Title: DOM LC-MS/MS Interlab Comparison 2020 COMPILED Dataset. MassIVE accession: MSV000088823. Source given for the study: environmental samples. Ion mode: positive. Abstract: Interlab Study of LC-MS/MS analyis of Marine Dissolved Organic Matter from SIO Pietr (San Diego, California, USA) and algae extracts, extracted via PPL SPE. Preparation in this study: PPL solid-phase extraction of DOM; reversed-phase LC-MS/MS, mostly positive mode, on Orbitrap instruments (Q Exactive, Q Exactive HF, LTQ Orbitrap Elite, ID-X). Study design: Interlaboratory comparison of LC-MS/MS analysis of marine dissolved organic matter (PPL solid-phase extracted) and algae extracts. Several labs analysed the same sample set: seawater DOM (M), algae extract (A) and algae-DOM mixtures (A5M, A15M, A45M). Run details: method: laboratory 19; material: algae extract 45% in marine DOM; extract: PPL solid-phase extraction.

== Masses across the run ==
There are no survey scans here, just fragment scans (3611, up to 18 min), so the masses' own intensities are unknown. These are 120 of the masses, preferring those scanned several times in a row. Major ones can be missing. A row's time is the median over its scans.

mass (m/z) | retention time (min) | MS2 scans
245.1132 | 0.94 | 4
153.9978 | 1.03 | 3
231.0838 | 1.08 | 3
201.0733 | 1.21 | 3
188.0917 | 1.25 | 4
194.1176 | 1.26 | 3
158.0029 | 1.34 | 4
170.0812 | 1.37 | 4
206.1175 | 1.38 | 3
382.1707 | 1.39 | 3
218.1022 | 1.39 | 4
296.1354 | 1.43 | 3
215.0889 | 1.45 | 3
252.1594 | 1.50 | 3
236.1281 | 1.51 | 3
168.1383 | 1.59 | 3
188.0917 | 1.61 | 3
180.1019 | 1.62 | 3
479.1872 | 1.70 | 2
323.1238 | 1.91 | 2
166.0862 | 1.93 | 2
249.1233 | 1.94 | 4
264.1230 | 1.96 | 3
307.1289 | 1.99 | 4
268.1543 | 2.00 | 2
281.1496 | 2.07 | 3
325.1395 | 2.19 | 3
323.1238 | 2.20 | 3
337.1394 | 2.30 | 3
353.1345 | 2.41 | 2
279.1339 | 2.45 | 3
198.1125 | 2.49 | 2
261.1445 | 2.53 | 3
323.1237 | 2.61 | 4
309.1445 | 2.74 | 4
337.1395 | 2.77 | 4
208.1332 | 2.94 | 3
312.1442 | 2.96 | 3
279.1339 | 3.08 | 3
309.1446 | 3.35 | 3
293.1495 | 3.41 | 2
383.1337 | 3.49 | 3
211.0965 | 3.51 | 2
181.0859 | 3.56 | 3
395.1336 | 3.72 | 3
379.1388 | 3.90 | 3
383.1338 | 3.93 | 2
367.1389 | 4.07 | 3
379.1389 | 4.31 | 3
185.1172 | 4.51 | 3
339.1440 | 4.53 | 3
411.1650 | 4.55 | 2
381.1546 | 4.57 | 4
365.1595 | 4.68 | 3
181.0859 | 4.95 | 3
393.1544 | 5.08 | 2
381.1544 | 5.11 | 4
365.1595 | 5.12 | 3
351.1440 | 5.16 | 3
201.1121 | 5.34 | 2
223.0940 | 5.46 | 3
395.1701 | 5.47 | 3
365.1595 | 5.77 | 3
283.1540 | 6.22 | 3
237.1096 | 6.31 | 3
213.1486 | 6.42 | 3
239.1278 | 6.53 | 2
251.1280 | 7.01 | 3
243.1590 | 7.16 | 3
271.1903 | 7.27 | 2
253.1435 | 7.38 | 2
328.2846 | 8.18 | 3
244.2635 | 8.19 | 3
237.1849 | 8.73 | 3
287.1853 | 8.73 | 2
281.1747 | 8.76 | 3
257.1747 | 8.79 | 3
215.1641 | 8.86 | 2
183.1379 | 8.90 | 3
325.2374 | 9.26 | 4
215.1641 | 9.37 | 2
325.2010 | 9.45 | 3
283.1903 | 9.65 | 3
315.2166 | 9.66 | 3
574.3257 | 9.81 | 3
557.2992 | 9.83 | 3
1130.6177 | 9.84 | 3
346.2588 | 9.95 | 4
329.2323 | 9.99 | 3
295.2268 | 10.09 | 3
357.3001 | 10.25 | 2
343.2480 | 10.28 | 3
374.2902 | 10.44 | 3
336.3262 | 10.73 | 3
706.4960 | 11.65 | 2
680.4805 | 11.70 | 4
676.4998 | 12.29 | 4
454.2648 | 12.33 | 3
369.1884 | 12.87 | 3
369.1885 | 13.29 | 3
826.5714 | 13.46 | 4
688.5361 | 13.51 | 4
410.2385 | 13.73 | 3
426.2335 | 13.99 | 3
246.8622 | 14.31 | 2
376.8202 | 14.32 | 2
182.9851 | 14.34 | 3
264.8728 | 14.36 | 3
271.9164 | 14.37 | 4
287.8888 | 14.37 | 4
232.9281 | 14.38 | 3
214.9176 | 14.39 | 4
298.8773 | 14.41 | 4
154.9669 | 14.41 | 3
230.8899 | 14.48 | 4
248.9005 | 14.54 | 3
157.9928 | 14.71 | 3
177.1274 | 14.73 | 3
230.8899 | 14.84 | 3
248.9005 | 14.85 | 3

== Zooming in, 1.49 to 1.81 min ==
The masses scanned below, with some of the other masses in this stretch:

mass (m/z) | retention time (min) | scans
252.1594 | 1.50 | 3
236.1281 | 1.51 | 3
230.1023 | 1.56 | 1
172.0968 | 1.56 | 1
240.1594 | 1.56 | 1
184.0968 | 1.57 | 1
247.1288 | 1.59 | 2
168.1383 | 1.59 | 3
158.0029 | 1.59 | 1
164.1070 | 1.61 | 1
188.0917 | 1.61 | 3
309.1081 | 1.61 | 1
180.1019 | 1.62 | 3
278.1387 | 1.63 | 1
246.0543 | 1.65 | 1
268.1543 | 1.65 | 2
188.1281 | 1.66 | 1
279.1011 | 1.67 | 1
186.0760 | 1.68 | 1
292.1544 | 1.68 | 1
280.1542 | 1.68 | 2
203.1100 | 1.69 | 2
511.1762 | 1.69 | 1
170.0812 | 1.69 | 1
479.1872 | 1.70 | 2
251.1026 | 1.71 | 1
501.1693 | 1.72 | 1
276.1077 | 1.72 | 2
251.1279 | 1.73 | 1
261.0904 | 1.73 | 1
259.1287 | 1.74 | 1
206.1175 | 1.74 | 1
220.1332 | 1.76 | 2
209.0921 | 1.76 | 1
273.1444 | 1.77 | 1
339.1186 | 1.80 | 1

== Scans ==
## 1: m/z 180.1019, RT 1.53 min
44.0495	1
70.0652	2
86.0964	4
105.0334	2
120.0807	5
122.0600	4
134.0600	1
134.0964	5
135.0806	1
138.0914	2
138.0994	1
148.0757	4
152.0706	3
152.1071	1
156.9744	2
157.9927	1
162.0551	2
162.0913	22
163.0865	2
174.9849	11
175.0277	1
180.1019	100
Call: Assigned ions: 162.0913 C10H12NO+, 134.0964 C9H12N+. Ion C10H14NO2+, likely [M+H]+ of C10H13NO2; structure open.
Candidates for C10H13NO2 [M+H]+, with the chance of each: fusaric acid, CCCCc1ccc(C(=O)O)nc1: 0.07 | CC(O)=C1CC(=O)C2=C1CCCN2: 0.06 | none of these: 0.87

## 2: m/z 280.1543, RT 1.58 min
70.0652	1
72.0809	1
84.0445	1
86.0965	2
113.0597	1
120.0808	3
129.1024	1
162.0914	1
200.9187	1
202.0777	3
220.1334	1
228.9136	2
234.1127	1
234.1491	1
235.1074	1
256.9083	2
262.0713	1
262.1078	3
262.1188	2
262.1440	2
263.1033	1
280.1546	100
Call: Fragment formulas: 262.1440 C15H20NO3+, 220.1334 C13H18NO2+, 120.0808 C8H10N+, 86.0965 C5H12N+. Ion formula probably C15H22NO4+.

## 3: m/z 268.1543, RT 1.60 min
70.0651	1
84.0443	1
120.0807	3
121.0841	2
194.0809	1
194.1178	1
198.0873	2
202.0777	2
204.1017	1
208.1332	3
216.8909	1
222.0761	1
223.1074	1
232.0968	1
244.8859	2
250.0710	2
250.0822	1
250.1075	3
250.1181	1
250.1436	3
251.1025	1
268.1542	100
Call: Ion formula probably C14H22NO4+. A better scan would help confirm this.

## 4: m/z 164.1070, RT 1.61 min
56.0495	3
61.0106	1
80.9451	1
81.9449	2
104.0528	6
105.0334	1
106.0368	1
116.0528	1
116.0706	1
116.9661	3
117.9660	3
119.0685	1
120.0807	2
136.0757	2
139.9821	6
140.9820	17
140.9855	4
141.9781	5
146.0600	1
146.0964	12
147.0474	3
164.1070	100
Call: Assigned ions: 146.0964 C10H12N+, 136.0757 C8H10NO+, 120.0807 C8H10N+, 56.0495 C3H6N+. Ion formula probably C10H14NO+.

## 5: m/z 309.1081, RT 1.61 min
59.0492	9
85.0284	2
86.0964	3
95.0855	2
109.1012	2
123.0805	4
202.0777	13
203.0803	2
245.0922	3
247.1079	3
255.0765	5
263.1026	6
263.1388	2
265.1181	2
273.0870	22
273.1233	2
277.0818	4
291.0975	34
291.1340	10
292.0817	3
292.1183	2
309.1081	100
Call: Fragment formulas: 291.0975 C14H15N2O5+, 277.0818 C13H13N2O5+, 273.0870 C14H13N2O4+, 263.1026 C13H15N2O4+, 255.0765 C14H11N2O3+, 59.0492 C3H7O+. Ion C14H17N2O6+, likely [M+H]+ of C14H16N2O6; structure open.
Candidates for C14H16N2O6 [M+H]+, with the chance of each: Indicaxanthin, O=C([O-])C1=CC(=CC=[N+]2CCCC2C(=O)O)CC(C(=O)O)N1: 0.18 | none of these: 0.82

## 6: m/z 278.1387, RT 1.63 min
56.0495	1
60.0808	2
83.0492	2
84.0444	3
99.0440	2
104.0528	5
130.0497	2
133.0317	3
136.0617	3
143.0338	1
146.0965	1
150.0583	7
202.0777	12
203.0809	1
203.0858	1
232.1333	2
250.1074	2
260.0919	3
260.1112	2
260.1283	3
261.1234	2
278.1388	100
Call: Ion formula C15H20NO4+; adduct and structure open. A better scan would help confirm this.

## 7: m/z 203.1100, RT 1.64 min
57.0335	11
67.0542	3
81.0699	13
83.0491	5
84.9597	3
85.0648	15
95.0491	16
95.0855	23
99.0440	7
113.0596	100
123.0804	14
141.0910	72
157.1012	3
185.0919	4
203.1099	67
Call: Ion C10H19O2S+, likely [M]+ of C10H19O2S; structure open.

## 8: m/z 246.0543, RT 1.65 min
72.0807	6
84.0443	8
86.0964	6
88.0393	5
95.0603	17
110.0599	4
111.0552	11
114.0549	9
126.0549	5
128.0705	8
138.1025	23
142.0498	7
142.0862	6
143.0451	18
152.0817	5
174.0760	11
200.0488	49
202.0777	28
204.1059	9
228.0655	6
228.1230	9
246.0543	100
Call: Ion formula C8H12N3O4S+; adduct and structure open.

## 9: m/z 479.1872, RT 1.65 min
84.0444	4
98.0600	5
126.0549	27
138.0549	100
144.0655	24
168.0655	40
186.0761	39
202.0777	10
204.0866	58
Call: Likely (NAG)(NAM)-None, CC(=O)NC1C(OC2C(CO)OC(O)C(NC(C)=O)C2OC(C)C(=O)O)OC(CO)C(O)C1O or a close isomer (C19H32N2O13, [M+H-H2O]+). Likely class: Organooxygen compounds.
Candidates, with the chance of each: (NAG)(NAM)-None, CC(=O)NC1C(OC2C(CO)OC(O)C(NC(C)=O)C2OC(C)C(=O)O)OC(CO)C(O)C1O as [M+H-H2O]+: 0.48 | (NAG)(anNAM)-None, CC(=O)NC1C(OC2C3COC(O3)C(NC(C)=O)C2OC(C)C(=O)O)OC(CO)C(O)C1O as [M+H]+: 0.07 | beta-MurNAc-(1->4)-GlcpNAc, CC(=O)NC1C(O)OC(CO)C(OC2OC(CO)C(O)C(OC(C)C(=O)O)C2NC(C)=O)C1O as [M+H-H2O]+: 0.07 | CC(=O)NC1C(OC(=O)C(C)OC2C(O)C(CO)OC(O)C2NC(C)=O)OC(CO)C(O)C1O as [M+H-H2O]+: 0.03 | none of these: 0.35

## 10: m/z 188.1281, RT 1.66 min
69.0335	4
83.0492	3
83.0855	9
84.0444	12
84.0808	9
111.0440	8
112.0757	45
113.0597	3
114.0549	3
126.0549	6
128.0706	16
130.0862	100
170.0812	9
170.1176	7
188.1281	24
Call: Ion formula C9H18NO3+; adduct and structure open.

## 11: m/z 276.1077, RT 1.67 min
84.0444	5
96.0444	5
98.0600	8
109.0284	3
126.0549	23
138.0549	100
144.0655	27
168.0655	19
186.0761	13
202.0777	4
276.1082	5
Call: Likely N-Acetylmuramic Acid, CC(=O)NC1C(O)OC(CO)C(O)C1OC(C)C(=O)O (C11H19NO8, [M+H-H2O]+).
Candidates, with the chance of each: N-Acetylmuramic Acid, CC(=O)NC1C(O)OC(CO)C(O)C1OC(C)C(=O)O as [M+H-H2O]+: 0.77 | CC(O)=NC1C2OCC(O2)C(O)C1OC(C)C(=O)O as [M+H]+: 0.13 | none of these: 0.10

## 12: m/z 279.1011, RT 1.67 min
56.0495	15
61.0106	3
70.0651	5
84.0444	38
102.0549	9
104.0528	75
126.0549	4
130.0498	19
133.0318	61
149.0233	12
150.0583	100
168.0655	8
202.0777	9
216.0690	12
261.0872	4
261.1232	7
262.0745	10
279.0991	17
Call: Neutral losses: C5H7NO3 (pyroglutamic acid) to 150.0583. [M+H]+ of gamma-Glutamylmethionine (C10H18N2O5S); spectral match. CSCCC(NC(=O)CCC(N)C(=O)O)C(=O)O. Belongs to Organic acids and derivatives > Carboxylic acids and derivatives.

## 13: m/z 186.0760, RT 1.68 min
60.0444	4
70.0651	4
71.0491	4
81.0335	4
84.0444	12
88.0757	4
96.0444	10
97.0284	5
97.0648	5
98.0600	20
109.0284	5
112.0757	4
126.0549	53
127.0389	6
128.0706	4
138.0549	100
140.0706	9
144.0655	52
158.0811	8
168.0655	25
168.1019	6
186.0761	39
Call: Ion formula C8H12NO4+; adduct and structure open. Likely class: Organooxygen compounds.

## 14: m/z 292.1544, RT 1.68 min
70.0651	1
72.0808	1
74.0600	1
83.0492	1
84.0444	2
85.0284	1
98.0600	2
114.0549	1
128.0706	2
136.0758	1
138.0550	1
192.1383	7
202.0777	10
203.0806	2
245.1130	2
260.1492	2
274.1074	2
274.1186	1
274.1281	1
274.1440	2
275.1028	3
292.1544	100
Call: Assigned product ions: 274.1440 C16H20NO3+, 192.1383 C12H18NO+. Ion C16H22NO4+, likely [M+H]+ of C16H21NO4; structure open.

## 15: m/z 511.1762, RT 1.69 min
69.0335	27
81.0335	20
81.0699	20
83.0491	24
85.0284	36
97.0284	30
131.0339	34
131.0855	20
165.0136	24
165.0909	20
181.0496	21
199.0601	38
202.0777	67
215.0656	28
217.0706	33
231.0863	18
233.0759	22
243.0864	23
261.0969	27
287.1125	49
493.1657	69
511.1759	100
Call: Formula candidates: C21H36O10PS+ 0.24. Precursor loses H2O to 493.1657. By mass alone: 131.0339 C5H7O4+, 97.0284 C5H5O2+, 85.0284 C4H5O2+, 83.0491 C5H7O+, 69.0335 C4H5O+.

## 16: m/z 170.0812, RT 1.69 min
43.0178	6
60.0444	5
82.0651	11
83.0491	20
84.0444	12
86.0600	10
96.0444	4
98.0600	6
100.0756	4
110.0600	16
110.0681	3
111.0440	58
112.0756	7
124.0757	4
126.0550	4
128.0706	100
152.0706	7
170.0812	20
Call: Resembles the [M+H]+ spectrum of 2-Acetamidophenol (CC(=O)Nc1ccccc1O, m/z 152.0706); the precursor differs by +H2O. (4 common, 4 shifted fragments) That gives C8H12NO3+. The scaffold is a hypothesis.

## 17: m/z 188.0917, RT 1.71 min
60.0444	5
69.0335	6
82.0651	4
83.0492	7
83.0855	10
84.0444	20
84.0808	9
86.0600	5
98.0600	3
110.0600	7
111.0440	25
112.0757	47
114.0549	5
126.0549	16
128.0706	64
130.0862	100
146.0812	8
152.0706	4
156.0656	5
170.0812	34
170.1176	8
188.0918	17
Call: Assigned product ions: 170.0812 C8H12NO3+, 130.0862 C6H12NO2+, 128.0706 C6H10NO2+, 112.0757 C6H10NO+, 111.0440 C6H7O2+, 84.0444 C4H6NO+. Ion formula C8H14NO4+; adduct and structure open.

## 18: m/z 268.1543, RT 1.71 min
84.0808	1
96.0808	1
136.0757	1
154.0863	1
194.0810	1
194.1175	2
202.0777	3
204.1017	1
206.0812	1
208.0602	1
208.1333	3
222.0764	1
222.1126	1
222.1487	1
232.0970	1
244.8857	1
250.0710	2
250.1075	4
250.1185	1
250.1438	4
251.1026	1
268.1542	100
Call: Peaks explained: 250.1438 C14H20NO3+, 208.1333 C12H18NO2+. Ion formula probably C14H22NO4+.

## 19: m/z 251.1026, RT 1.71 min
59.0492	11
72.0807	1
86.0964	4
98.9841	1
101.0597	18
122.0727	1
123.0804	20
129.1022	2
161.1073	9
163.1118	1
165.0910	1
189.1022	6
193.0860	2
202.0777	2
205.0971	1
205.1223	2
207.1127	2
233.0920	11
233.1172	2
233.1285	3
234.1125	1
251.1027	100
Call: Ion formula C12H15N2O4+; adduct and structure open.

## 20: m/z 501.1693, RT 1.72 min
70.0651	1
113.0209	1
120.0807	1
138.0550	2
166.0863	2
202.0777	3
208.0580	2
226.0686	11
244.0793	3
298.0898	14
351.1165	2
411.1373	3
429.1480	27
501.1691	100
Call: Likely (NAG)(anNAM)-None, CC(=O)NC1C(OC2C3COC(O3)C(NC(C)=O)C2OC(C)C(=O)O)OC(CO)C(O)C1O (C19H30N2O12, [M+Na]+).
Candidates for C19H30N2O12 [M+Na]+, with the chance of each: (NAG)(anNAM)-None, CC(=O)NC1C(OC2C3COC(O3)C(NC(C)=O)C2OC(C)C(=O)O)OC(CO)C(O)C1O: 0.76 | none of these: 0.24

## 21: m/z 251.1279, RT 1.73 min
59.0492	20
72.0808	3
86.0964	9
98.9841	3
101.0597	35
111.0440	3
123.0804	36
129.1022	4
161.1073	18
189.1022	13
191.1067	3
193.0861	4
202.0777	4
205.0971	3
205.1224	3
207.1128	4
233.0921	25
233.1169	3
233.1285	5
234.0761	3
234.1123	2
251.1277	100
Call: By mass alone: 161.1073 C10H13N2+, 129.1022 C6H13N2O+, 101.0597 C5H9O2+, 86.0964 C5H12N+, 59.0492 C3H7O+. Commonly read as 86.0964 (leucine or isoleucine immonium), though other structures fit.

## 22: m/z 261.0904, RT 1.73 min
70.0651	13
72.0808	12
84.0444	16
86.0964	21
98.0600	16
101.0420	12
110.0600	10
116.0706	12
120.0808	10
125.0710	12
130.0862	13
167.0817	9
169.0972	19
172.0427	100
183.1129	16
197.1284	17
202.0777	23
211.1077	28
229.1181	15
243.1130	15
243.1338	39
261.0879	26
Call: Ion formula probably C10H17N2O4S+.

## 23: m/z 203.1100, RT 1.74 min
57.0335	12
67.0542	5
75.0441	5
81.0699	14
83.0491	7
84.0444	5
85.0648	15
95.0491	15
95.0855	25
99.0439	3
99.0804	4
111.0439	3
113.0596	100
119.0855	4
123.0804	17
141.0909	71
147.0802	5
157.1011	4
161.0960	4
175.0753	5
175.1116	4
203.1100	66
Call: Assigned ions: 141.0909 C8H13O2+, 113.0596 C6H9O2+, 95.0855 C7H11+, 95.0491 C6H7O+. Ion C10H19O2S+, likely [M]+ of C10H19O2S; structure open.

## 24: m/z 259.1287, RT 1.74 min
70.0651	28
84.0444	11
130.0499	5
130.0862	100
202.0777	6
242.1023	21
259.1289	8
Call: Ion C11H19N2O5+, likely [M+H]+ of C11H18N2O5; structure open. Likely class: Carboxylic acids and derivatives.
Candidates for C11H18N2O5 [M+H]+, with the chance of each: COC(=O)C1CCCN1C(=O)CCC(N)C(=O)O (in silico): 0.14 | none of these: 0.86

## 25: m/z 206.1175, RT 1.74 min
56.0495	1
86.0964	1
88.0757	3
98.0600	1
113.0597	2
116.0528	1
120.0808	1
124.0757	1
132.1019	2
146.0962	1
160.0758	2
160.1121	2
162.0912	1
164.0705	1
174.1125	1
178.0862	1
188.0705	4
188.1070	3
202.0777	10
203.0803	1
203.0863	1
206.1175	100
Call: Fragments: 188.1070 C12H14NO+, 178.0862 C10H12NO2+, 160.1121 C11H14N+, 160.0758 C10H10NO+, 113.0597 C6H9O2+, 88.0757 C4H10NO+. Ion formula probably C12H16NO2+.

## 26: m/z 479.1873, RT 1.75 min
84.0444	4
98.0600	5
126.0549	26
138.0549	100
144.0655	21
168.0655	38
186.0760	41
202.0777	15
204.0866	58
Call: Elutes with scan 20, and together they fit one molecule, C19H30N2O12, as [M+Na]+ there and [M+H]+ here. From this scan alone: Assigned product ions: 204.0866 C8H14NO5+, 186.0760 C8H12NO4+, 138.0549 C7H8NO2+. Likely (NAG)(NAM)-None, CC(=O)NC1C(OC2C(CO)OC(O)C(NC(C)=O)C2OC(C)C(=O)O)OC(CO)C(O)C1O or a close isomer (C19H32N2O13, [M+H-H2O]+). Likely class: Organooxygen compounds.
Candidates, with the chance of each: (NAG)(NAM)-None, CC(=O)NC1C(OC2C(CO)OC(O)C(NC(C)=O)C2OC(C)C(=O)O)OC(CO)C(O)C1O as [M+H-H2O]+: 0.48 | (NAG)(anNAM)-None, CC(=O)NC1C(OC2C3COC(O3)C(NC(C)=O)C2OC(C)C(=O)O)OC(CO)C(O)C1O as [M+H]+: 0.07 | beta-MurNAc-(1->4)-GlcpNAc, CC(=O)NC1C(O)OC(CO)C(OC2OC(CO)C(O)C(OC(C)C(=O)O)C2NC(C)=O)C1O as [M+H-H2O]+: 0.07 | CC(=O)NC1C(OC(=O)C(C)OC2C(O)C(CO)OC(O)C2NC(C)=O)OC(CO)C(O)C1O as [M+H-H2O]+: 0.03 | none of these: 0.35

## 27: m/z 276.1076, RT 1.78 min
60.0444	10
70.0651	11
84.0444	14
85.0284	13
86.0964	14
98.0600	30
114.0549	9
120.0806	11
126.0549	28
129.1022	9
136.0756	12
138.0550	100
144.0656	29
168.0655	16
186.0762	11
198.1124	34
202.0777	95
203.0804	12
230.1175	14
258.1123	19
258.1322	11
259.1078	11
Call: Ion C11H18NO7+, likely [M+H]+ of C11H17NO7; structure open.

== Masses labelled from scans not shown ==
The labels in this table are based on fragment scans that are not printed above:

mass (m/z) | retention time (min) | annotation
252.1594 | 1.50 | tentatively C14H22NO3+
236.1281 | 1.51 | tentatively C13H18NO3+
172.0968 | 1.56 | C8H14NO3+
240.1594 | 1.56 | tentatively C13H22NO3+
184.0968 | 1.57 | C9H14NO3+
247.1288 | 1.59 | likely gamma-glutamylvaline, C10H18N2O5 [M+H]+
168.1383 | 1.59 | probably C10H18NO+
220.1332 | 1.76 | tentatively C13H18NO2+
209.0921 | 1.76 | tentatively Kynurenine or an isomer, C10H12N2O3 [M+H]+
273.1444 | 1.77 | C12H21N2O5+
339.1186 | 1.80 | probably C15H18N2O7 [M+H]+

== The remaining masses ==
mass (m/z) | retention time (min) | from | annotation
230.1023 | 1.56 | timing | probably [M+H-NH3]+ of the molecule that gives 247.1288 (likely gamma-glutamylvaline)
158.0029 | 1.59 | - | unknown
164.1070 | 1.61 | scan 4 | tentatively C10H14NO+
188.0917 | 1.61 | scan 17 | C8H14NO4+
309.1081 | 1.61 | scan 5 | probably C14H16N2O6 [M+H]+
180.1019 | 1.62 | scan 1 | probably C10H13NO2 [M+H]+
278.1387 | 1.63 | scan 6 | probably C15H20NO4+
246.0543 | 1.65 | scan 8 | C8H12N3O4S+
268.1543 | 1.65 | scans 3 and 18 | tentatively C14H22NO4+
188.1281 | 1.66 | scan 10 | C9H18NO3+
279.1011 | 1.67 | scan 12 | putatively gamma-Glutamylmethionine, C10H18N2O5S [M+H]+
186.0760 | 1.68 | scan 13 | C8H12NO4+
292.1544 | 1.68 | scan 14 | probably C16H21NO4 [M+H]+
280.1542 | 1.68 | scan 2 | tentatively C15H22NO4+
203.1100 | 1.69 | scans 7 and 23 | probably C10H19O2S [M]+
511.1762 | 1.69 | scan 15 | unknown
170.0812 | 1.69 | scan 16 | C8H12NO3+
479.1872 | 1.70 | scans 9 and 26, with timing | likely (NAG)(NAM)-None or an isomer, C19H32N2O13 [M+H-H2O]+, though it may just be [M+H]+ of the molecule that gives 501.1693 (likely (NAG)(anNAM)-None)
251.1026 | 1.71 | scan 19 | C12H15N2O4+
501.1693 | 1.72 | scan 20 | likely (NAG)(anNAM)-None, C19H30N2O12 [M+Na]+
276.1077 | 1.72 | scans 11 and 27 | likely N-Acetylmuramic Acid, C11H19NO8 [M+H-H2O]+
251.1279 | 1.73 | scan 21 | unknown
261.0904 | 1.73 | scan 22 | tentatively C10H17N2O4S+
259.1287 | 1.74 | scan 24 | probably C11H18N2O5 [M+H]+
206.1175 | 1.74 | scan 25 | tentatively C12H16NO2+

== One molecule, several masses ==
- At 1.59 min, 2 masses probably come from one molecule, likely gamma-glutamylvaline (C10H18N2O5): 247.1288 [M+H]+ and 230.1023 [M+H-NH3]+.